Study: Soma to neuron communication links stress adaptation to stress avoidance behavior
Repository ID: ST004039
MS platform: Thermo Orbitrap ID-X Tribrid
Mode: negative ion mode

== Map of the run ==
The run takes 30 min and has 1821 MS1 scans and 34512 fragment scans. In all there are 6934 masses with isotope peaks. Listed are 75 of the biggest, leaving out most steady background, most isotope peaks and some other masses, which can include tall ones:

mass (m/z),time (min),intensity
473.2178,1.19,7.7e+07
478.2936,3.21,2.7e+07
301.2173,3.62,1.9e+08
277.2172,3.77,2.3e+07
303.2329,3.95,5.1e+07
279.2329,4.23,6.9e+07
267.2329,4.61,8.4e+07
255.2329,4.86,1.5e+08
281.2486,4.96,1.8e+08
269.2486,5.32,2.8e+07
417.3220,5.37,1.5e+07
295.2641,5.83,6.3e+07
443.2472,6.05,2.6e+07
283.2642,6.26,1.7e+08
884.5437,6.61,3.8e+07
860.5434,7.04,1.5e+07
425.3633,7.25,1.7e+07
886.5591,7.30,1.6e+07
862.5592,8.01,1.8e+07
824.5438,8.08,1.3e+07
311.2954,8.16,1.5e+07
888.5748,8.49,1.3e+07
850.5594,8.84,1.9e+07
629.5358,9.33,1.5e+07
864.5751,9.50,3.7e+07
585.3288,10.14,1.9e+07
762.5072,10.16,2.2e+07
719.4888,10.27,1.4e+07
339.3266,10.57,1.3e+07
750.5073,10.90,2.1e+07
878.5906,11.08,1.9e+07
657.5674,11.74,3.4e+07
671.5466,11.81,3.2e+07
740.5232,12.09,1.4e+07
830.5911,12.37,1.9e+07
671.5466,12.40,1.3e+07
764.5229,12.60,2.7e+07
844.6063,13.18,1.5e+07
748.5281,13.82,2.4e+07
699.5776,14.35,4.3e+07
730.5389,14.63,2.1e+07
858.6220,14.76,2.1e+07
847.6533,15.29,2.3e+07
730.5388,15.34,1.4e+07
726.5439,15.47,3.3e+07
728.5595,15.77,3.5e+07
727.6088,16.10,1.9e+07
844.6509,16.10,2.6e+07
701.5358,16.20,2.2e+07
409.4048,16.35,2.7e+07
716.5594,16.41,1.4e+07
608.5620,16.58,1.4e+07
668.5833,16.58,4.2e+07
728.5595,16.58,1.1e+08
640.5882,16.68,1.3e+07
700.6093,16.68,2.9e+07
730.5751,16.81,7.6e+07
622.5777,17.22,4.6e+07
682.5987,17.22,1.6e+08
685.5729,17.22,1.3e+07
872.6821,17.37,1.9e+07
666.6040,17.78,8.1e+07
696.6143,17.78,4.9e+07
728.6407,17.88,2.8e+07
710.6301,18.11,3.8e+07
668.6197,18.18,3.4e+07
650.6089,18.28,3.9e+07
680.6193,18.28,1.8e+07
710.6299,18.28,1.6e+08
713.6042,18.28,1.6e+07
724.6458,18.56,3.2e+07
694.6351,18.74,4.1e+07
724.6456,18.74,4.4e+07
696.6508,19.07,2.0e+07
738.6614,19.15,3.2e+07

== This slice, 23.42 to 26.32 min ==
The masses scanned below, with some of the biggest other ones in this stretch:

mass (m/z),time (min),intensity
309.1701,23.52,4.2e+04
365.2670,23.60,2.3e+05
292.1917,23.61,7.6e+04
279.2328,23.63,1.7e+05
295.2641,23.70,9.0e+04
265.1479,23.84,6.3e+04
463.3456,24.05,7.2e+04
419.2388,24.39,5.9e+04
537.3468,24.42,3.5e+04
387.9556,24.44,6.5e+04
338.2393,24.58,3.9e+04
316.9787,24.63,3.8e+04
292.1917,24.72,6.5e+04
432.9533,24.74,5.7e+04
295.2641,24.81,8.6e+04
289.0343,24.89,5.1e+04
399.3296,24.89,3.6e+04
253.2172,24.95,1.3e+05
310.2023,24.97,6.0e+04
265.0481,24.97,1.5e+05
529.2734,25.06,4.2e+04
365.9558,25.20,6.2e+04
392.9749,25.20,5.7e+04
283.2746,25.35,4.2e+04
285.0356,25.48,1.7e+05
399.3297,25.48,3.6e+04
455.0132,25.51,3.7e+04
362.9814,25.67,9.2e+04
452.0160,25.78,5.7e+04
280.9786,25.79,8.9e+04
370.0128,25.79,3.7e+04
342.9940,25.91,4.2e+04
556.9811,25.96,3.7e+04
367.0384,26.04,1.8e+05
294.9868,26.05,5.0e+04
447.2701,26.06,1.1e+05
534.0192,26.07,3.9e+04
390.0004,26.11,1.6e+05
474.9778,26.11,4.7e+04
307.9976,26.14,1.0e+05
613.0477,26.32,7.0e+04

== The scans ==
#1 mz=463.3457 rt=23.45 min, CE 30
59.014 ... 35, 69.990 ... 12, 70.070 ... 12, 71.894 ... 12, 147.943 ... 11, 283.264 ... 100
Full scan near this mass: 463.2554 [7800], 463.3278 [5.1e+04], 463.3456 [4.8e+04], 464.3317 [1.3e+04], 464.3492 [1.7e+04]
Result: Ranked ion formulas (unconfirmed): C25H51O5S-, score 0.16. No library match. The spectrum may be mixed.

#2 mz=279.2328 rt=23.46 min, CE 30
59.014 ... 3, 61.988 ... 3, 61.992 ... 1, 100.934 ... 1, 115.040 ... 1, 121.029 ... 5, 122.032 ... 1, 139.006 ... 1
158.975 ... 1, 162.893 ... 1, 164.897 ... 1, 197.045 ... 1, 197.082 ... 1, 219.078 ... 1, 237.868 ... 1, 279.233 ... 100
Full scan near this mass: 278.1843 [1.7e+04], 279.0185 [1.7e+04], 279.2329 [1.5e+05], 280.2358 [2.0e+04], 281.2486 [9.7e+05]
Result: Ion formula C18H31O2-; adduct and structure open.

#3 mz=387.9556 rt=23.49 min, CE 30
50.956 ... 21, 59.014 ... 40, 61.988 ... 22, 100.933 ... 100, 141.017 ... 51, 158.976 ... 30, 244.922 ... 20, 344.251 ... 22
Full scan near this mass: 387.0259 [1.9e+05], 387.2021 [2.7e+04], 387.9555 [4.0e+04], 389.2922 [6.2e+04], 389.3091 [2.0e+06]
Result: Likely inorganic or metal-containing ion. The spectrum may be mixed.

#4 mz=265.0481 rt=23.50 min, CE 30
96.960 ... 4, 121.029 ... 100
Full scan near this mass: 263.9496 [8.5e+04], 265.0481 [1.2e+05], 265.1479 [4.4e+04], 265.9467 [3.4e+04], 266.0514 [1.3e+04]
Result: Ranked ion formulas (unconfirmed): C9H14O7P-, score 0.87. Top candidate: [M-H]- of C9H15O7P. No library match.

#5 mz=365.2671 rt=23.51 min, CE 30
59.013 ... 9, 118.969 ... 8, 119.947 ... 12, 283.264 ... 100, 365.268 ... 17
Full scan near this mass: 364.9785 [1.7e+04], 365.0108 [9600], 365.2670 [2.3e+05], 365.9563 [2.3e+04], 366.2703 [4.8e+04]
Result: Tentative composition C20H38NaO4-. Another ion of the same compound would help confirm this.
Peaks: 59.013 = C2H3O2- | 283.264 = C18H35O2- | 365.268 = C20H38NaO4- precursor

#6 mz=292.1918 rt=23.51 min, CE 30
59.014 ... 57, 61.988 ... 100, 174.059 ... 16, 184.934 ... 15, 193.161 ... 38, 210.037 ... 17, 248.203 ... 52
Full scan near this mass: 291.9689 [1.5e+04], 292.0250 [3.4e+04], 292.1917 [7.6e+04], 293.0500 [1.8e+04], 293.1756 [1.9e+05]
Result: Tentative composition C17H26NO3-. Another ion of the same compound would help confirm this. The spectrum may be mixed.
Peaks: 59.014 = C2H3O2- | 193.161 = C13H21O-

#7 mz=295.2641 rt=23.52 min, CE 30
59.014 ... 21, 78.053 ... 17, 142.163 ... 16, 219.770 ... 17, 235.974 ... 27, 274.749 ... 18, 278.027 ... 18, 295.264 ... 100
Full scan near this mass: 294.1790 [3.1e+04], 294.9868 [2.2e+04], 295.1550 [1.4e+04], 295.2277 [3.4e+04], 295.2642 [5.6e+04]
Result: Tentative composition C19H35O2-. This scan alone may not settle the call. The spectrum may be mixed.

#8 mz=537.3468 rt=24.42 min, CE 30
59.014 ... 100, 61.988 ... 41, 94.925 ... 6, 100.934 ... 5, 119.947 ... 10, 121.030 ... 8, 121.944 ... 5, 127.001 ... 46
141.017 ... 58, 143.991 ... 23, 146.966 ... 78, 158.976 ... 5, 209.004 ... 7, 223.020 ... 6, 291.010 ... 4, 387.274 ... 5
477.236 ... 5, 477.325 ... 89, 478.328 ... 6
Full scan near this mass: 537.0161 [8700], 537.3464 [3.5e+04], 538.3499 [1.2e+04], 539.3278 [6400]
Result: Mass differences fit C2H4O2 to 477.325. Formula: undetermined. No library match.

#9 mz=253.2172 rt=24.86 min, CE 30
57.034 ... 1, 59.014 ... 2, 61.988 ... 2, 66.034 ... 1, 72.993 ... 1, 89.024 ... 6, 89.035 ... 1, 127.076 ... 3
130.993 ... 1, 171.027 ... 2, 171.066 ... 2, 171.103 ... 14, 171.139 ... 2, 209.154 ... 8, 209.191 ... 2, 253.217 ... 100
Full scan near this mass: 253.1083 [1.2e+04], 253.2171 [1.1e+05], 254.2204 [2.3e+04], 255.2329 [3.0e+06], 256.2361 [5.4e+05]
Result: Ion formula C16H29O2-; adduct and structure open.

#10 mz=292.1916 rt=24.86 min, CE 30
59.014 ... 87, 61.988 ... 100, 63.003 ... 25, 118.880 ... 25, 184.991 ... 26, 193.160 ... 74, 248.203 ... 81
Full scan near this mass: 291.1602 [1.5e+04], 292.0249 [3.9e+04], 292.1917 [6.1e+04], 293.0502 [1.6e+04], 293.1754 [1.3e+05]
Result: Tentative composition C17H26NO3-. Another ion of the same compound would help confirm this. The spectrum may be mixed.
Peaks: 59.014 = C2H3O2- | 193.160 = C13H21O- | 248.203 = C16H26NO-

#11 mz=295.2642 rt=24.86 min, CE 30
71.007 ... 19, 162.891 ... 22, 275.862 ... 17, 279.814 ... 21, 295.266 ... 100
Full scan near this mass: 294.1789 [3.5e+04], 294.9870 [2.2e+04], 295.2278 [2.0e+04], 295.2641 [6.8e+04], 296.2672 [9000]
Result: Tentative composition C19H35O2-. This scan alone may not settle the call.

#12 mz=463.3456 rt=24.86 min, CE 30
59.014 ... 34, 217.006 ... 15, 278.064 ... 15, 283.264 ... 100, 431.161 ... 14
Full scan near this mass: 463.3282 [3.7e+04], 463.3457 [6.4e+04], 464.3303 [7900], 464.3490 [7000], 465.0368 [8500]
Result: Ranked ion formulas (unconfirmed): C25H51O5S-, score 0.17. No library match.

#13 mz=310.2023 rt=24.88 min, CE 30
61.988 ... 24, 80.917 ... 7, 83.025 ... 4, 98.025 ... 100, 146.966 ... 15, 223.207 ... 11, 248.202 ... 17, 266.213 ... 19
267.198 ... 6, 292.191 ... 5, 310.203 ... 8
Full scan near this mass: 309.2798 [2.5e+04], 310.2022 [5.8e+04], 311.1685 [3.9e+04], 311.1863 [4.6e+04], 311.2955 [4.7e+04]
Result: Tentative composition C17H28NO4-.
Peaks: 98.025 = C4H4NO2- | 223.207 = C15H27O- | 248.202 = C16H26NO- | 266.213 = C16H28NO2- | 267.198 = C16H27O3- | 292.191 = C17H26NO3- | 310.203 = C17H28NO4- precursor

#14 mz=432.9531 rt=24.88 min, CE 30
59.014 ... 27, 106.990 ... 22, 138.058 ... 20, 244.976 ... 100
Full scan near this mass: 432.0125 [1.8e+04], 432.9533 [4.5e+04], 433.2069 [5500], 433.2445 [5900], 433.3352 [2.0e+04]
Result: Likely inorganic or metal-containing ion. This scan alone may not settle the call.

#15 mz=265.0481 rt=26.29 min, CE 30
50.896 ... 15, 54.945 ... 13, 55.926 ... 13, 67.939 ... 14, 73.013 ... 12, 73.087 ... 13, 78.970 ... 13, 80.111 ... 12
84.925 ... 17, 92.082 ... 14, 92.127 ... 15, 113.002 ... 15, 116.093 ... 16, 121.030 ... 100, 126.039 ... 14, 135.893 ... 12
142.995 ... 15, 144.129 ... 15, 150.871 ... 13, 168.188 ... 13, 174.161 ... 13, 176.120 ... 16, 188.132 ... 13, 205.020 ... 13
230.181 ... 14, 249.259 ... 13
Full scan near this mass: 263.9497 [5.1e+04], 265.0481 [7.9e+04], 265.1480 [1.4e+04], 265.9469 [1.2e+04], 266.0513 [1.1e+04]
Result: Ranked ion formulas (unconfirmed): C9H14O7P-, score 0.23. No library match.

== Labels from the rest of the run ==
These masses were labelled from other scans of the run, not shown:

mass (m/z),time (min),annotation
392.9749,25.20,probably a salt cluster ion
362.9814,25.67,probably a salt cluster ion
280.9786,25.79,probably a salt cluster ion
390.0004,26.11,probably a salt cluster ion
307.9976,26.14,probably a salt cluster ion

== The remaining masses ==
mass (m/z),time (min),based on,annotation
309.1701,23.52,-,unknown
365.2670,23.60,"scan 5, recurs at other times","tentatively C20H38NaO4- (perhaps background, or a peak's tail)"
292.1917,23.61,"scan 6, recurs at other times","tentatively C17H26NO3- (the spectrum may be mixed) (perhaps background, or a peak's tail)"
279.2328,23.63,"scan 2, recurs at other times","probably C18H31O2- (perhaps background, or a peak's tail)"
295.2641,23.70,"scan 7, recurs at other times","tentatively C19H35O2- (the spectrum may be mixed) (perhaps background, or a peak's tail)"
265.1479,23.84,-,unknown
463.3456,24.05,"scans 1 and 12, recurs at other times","unknown (perhaps background, or a peak's tail)"
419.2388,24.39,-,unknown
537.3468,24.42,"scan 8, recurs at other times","unknown (perhaps background, or a peak's tail)"
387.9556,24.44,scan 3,probably an inorganic or metal-containing ion
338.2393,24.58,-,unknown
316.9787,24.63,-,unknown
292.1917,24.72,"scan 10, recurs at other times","tentatively C17H26NO3- (the spectrum may be mixed) (perhaps background, or a peak's tail)"
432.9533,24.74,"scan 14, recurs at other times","probably an inorganic or metal-containing ion (perhaps background, or a peak's tail)"
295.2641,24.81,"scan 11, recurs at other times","tentatively C19H35O2- (perhaps background, or a peak's tail)"
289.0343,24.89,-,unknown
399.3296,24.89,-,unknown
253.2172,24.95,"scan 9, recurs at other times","probably C16H29O2- (perhaps background, or a peak's tail)"
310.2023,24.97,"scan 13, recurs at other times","tentatively C17H28NO4- (perhaps background, or a peak's tail)"
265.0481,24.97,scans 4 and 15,unknown
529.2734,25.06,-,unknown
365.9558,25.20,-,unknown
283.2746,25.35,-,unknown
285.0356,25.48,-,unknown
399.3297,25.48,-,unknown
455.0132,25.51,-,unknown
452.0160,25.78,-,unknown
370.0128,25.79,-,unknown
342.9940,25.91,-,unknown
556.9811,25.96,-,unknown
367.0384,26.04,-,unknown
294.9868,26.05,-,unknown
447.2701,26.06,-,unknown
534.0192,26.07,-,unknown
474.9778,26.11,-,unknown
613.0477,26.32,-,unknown